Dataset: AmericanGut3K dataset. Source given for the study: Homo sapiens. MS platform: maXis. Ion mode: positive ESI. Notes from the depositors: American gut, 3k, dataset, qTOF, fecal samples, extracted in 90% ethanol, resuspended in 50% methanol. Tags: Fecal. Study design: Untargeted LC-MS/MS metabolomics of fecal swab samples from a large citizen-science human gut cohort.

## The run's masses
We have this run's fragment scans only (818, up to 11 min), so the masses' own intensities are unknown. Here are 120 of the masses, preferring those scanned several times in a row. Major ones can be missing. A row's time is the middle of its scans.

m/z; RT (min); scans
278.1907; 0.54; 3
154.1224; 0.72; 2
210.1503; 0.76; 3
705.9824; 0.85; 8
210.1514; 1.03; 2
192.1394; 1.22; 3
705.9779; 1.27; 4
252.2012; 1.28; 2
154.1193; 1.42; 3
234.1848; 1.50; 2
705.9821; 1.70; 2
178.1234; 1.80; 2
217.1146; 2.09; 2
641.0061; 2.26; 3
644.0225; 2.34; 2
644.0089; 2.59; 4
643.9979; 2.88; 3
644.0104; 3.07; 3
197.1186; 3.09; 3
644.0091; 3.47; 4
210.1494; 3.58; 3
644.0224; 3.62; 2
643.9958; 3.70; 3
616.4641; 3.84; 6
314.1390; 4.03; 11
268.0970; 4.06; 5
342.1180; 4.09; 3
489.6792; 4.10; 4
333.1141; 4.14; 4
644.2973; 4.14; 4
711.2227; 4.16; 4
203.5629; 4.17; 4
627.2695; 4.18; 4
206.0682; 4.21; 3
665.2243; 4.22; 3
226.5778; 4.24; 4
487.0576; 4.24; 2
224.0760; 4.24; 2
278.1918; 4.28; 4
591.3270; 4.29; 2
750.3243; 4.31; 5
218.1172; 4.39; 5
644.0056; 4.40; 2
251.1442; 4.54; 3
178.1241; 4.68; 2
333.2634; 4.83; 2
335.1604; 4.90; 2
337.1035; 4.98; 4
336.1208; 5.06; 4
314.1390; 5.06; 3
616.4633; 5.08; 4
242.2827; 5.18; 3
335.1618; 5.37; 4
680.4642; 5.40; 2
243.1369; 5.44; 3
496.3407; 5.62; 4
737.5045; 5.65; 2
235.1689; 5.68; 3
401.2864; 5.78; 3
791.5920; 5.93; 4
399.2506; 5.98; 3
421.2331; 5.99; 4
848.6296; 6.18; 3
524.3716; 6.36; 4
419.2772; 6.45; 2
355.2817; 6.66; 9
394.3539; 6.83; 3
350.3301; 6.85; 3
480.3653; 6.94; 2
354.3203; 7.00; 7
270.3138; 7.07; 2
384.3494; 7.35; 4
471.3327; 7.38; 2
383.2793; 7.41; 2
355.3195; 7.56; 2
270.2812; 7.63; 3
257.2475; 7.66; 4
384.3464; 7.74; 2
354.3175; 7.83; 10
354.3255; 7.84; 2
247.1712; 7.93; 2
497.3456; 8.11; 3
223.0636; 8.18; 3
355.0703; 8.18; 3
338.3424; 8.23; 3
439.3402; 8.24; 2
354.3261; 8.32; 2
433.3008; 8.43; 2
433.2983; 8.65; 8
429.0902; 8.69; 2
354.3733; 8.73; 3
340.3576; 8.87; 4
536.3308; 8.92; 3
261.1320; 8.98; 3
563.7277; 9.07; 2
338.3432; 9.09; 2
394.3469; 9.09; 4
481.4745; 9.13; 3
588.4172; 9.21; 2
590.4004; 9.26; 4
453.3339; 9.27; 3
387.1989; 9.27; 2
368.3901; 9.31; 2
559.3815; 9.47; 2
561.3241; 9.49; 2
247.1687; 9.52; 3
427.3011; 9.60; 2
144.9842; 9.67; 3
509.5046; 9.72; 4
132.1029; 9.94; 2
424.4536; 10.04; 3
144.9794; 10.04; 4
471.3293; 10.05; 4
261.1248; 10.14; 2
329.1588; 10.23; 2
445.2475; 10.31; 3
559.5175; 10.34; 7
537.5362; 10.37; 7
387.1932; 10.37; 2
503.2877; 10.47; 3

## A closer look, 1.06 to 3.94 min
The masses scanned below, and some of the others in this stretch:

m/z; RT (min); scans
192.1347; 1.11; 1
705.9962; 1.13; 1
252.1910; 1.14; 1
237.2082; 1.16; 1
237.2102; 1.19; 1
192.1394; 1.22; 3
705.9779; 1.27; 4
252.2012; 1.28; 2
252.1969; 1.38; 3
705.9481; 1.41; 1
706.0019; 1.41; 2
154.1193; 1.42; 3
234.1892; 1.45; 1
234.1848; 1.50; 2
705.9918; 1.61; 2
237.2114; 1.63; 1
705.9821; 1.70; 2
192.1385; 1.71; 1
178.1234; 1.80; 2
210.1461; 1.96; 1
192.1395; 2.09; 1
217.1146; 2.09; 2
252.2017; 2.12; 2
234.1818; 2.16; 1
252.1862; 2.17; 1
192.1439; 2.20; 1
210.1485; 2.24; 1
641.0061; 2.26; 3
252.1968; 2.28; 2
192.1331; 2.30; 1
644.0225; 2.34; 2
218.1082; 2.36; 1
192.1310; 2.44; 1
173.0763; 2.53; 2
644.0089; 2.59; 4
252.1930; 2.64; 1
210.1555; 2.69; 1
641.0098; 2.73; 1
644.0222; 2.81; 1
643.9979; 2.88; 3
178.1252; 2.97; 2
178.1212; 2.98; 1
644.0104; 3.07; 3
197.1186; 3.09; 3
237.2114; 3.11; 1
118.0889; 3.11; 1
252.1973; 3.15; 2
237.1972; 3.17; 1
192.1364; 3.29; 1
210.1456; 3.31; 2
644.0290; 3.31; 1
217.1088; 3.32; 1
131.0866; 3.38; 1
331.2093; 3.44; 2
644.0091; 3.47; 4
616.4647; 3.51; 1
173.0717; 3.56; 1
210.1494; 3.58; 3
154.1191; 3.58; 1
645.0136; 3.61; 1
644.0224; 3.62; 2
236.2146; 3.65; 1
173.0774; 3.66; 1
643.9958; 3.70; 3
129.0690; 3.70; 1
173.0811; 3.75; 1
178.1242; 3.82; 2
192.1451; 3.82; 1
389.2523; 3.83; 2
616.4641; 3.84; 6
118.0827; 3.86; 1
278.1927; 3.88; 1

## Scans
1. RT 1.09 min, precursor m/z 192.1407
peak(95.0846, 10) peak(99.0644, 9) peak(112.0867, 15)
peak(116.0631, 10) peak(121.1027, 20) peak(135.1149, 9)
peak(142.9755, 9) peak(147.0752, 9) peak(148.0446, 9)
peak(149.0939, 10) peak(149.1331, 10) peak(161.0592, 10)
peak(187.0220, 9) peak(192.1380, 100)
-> By mass alone: 149.1331 C11H17+. Formula: undetermined. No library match.

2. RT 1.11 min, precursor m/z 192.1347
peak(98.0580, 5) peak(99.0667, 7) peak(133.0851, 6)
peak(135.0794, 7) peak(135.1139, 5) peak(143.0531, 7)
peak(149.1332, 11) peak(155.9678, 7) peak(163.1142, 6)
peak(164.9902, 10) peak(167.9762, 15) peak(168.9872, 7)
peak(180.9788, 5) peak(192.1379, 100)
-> Formula: undetermined. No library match.

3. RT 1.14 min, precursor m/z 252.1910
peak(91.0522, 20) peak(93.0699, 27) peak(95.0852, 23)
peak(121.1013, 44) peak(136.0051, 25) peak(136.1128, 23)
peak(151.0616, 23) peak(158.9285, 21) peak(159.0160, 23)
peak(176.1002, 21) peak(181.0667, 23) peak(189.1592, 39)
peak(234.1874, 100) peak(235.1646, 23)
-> Neutral losses: NH3 to 235.1646. Formula: undetermined. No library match.

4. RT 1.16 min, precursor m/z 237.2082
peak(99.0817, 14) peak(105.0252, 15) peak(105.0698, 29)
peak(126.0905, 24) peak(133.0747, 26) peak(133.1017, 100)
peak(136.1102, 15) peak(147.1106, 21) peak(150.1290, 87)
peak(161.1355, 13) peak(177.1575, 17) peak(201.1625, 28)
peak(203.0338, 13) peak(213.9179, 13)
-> Formula: undetermined. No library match.

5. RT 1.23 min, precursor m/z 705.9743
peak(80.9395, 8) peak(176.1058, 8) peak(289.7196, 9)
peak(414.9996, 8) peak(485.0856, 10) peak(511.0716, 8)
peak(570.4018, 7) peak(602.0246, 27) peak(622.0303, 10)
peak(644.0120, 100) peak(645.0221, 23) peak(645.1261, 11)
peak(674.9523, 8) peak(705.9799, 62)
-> Candidate ion formulas, none certain: C19H22FKNO20S2+, score 0.99. If right, neutral C19H22FNO20S2, [M+K]+. Assuming C19H22FKNO20S2+: assigned product ions: 511.0716 C18H20FO16+, 176.1058 C11H14NO+. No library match.

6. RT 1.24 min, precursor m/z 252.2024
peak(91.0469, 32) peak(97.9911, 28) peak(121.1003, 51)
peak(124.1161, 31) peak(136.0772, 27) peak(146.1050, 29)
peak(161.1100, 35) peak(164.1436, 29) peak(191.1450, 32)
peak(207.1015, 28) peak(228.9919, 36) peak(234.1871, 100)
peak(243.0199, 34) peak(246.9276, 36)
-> Formula: undetermined. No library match.

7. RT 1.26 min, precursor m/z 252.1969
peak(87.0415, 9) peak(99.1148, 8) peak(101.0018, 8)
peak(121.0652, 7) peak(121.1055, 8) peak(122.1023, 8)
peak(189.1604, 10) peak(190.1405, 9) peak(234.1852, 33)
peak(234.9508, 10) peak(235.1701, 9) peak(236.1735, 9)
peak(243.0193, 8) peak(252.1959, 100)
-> Best ion formula, uncertain: C15H26NO2+.

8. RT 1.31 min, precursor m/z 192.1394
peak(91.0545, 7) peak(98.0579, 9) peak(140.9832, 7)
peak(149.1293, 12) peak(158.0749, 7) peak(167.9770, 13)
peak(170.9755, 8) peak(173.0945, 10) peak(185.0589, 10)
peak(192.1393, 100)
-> Best ion formula, uncertain: C12H18NO+. A better scan would help confirm this.

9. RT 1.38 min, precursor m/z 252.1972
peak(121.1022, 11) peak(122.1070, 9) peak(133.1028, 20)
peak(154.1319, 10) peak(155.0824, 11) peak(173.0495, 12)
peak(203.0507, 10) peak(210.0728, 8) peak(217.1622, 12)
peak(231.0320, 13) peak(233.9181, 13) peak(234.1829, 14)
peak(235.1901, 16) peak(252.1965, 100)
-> Best ion formula, uncertain: C15H26NO2+. A better scan would help confirm this.

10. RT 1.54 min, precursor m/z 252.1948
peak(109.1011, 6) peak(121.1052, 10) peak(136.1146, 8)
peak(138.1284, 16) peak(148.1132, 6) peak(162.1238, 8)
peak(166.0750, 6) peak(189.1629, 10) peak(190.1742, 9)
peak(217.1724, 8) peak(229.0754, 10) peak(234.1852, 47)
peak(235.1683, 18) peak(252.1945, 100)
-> Best ion formula, uncertain: C15H26NO2+. Estimated probability 0.82.
Peaks: 252.1945: C15H26NO2+ (precursor); 235.1683: C15H23O2+ (loss of NH3); 234.1852: C15H24NO+ (loss of H2O); 189.1629: C14H21+ (loss of CH5NO2); 138.1284: C9H16N+ (loss of C6H10O2); 109.1011: C8H13+ (loss of C7H13NO2)

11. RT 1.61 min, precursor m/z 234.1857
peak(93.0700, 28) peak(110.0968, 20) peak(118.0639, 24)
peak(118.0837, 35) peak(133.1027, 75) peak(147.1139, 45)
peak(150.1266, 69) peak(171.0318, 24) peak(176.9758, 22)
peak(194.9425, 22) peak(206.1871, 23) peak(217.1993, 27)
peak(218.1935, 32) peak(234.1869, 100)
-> By mass alone: 150.1266 C10H16N+, 110.0968 C7H12N+, 93.0700 C7H9+. Formula: undetermined. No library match.

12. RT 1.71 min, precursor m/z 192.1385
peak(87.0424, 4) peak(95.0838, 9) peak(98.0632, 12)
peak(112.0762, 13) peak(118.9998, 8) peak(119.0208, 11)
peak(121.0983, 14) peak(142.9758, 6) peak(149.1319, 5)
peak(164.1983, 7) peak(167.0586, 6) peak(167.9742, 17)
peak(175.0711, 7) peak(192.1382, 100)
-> Neutral losses: HNCO to 149.1319. By mass alone: 149.1319 C11H17+, 112.0762 C6H10NO+. Formula: undetermined. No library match.

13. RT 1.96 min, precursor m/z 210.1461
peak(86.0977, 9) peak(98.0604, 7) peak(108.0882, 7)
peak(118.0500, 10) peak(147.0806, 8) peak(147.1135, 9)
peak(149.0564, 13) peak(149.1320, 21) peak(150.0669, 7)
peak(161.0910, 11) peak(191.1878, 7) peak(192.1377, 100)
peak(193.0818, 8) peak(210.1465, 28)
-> Formula: undetermined. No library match.

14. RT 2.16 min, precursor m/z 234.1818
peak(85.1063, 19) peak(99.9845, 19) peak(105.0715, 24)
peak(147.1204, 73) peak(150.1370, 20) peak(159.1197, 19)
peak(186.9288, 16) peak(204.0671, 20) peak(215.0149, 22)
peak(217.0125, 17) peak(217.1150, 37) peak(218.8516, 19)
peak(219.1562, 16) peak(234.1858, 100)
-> Formula: undetermined. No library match.

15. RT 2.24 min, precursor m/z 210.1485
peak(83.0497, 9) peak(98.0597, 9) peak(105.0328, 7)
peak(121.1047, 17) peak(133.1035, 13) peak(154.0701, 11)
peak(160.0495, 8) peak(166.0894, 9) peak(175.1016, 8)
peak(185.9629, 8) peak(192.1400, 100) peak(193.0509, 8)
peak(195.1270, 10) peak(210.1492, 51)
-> The ion is C12H20NO2+.

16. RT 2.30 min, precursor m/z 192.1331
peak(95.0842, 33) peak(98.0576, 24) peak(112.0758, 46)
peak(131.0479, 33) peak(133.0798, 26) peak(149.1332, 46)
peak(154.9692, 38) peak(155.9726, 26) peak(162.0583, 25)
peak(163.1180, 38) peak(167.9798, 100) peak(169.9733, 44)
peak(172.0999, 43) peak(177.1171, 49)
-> Formula: undetermined. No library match.

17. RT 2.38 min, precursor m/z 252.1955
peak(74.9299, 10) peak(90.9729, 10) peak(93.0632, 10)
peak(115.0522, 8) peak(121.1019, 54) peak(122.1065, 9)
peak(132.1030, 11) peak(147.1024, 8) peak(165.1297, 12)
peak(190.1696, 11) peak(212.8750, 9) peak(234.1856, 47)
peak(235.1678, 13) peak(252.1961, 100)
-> The ion is C15H26NO2+.

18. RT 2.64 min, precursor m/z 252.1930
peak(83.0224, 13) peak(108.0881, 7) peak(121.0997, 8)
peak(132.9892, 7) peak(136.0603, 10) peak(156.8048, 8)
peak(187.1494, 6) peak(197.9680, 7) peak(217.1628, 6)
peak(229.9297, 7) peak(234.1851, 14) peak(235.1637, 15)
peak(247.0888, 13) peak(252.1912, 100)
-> Formula: undetermined. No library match.

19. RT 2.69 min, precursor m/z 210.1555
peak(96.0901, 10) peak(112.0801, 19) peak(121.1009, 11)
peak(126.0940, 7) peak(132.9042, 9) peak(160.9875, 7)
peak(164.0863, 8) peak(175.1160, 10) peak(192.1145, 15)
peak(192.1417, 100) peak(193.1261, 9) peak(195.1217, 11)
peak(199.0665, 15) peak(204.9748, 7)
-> Formula: undetermined. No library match.

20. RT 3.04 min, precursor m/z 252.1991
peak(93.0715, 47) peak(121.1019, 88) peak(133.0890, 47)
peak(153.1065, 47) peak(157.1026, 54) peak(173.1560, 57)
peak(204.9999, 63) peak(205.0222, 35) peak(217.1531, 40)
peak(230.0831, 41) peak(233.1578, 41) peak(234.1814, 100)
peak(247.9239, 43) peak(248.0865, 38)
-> Formula: undetermined. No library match.

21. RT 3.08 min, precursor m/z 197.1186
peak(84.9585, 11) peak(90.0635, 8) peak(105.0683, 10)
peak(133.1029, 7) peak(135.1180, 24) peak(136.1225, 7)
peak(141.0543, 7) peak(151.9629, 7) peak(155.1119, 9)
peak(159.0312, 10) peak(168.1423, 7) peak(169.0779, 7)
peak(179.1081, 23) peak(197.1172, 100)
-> The ion is C11H17O3+. A better scan would help confirm this.

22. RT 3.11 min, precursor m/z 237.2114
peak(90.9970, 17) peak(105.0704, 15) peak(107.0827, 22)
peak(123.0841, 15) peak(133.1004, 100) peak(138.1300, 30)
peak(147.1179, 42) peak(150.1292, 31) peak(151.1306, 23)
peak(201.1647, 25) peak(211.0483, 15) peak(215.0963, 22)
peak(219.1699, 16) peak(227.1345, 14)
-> Formula: undetermined. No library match.

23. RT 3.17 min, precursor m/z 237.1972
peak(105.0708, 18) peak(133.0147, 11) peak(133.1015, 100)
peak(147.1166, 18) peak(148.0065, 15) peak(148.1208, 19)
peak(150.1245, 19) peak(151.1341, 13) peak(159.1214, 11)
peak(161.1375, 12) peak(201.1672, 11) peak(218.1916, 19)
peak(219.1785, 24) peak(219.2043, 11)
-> By mass alone: 147.1166 C11H15+, 133.1015 C10H13+. Formula: undetermined. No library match.

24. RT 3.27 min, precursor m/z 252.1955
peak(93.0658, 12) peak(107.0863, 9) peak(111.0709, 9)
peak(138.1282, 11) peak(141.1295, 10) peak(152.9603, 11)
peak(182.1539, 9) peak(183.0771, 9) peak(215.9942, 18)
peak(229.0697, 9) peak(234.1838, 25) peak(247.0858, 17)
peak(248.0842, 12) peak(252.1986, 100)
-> Neutral losses: H2O to 234.1838. By mass alone: 138.1282 C9H16N+, 107.0863 C8H11+. Formula: undetermined. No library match.

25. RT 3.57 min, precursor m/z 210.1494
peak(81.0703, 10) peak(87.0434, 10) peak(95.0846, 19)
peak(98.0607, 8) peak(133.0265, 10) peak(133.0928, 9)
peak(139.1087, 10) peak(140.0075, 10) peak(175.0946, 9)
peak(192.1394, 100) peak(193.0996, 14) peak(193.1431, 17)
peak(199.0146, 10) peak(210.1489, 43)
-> The ion is C12H20NO2+.

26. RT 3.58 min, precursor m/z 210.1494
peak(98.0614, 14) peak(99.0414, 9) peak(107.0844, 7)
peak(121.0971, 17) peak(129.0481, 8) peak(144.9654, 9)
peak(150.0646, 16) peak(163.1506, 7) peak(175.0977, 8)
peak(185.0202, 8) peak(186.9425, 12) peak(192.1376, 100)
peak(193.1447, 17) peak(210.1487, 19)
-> The ion is C12H20NO2+. Estimated probability 0.96.
Peaks: 210.1487: C12H20NO2+ (precursor); 193.1447: C12H19NO+•; 192.1376: C12H18NO+ (loss of H2O); 107.0844: C8H11+ (loss of C4H9NO2)

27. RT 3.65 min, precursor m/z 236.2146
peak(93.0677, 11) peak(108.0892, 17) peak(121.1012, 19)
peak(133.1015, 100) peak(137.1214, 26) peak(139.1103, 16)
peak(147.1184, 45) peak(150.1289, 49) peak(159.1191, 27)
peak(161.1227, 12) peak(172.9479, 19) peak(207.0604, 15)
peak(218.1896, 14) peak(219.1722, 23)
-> Formula: undetermined. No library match.

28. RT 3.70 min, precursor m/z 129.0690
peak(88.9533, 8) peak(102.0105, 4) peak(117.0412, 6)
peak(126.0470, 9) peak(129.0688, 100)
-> Best ion formula, uncertain: C10H9+. A better scan would help confirm this.

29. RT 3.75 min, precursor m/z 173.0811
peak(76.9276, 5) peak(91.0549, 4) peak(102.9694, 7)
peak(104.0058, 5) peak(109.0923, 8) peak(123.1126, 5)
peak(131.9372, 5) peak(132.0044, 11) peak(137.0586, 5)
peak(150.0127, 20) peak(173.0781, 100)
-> Neutral losses: 2 H2O to 137.0586. Formula: undetermined. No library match.

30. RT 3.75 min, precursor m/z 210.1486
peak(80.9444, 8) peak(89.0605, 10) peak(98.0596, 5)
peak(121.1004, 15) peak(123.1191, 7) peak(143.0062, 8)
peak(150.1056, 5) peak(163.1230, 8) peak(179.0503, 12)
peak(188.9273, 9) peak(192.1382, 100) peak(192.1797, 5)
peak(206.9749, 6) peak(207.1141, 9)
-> C12H20NO2+; most likely C12H19NO2 as [M+H]+. No structure assigned. Estimated probability 0.78.
Peaks: 192.1382: C12H18NO+ (loss of H2O); 121.1004: C9H13+ (loss of C3H7NO2); 98.0596: C5H8NO+ (loss of C7H12O)

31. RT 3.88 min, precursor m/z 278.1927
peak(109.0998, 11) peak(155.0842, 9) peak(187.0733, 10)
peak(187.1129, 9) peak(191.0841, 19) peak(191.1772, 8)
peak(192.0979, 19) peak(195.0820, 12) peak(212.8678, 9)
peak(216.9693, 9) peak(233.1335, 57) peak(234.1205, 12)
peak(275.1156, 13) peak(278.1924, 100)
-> Neutral losses: C2H7N to 233.1335. Formula: undetermined. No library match.

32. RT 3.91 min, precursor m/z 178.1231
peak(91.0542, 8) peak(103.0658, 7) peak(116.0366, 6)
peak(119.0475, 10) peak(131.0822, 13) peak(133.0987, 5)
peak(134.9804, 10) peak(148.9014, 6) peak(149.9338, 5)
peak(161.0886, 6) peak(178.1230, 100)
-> Best ion formula, uncertain: C11H16NO+.

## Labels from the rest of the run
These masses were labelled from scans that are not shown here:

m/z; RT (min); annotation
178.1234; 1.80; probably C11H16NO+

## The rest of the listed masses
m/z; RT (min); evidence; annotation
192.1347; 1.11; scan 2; unknown
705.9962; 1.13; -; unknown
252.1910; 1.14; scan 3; unknown
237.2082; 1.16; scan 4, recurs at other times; unknown (perhaps background, or a peak's tail)
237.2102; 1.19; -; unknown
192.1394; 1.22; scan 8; tentatively C12H18NO+
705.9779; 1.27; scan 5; unknown
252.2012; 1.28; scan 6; unknown
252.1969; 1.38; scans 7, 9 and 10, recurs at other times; tentatively C15H26NO2+ (perhaps background, or a peak's tail)
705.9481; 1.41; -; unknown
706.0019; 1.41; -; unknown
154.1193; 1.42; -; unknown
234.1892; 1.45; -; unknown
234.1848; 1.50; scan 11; unknown
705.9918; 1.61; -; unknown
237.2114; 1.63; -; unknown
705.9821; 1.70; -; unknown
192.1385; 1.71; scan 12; unknown
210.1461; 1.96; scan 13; unknown
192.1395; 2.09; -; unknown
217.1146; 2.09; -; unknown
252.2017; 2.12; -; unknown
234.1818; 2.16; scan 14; unknown
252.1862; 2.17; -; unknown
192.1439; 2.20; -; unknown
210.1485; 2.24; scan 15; probably C12H20NO2+
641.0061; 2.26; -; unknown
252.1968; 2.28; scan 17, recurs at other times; probably C15H26NO2+ (perhaps background, or a peak's tail)
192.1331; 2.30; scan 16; unknown
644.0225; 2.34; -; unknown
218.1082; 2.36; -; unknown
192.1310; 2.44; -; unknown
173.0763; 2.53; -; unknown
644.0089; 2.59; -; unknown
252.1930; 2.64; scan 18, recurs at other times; unknown (perhaps background, or a peak's tail)
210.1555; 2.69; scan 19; unknown
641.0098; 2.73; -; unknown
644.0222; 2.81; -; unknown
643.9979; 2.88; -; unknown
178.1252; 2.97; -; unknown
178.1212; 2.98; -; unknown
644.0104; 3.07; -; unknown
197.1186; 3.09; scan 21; probably C11H17O3+
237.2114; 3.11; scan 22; unknown
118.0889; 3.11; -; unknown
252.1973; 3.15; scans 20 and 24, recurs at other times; unknown (perhaps background, or a peak's tail)
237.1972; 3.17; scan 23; unknown
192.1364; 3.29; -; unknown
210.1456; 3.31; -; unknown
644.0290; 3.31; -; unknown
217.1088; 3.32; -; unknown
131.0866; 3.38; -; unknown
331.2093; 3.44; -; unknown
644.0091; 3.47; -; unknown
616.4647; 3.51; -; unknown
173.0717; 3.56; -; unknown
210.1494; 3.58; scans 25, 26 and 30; probably C12H19NO2 [M+H]+
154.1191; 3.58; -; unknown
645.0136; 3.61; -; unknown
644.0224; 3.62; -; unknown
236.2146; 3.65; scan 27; unknown
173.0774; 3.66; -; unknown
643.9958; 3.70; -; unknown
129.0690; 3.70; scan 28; tentatively C10H9+
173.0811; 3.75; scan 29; unknown
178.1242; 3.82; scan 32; tentatively C11H16NO+
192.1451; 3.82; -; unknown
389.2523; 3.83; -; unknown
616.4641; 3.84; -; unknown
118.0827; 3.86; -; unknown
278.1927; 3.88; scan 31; unknown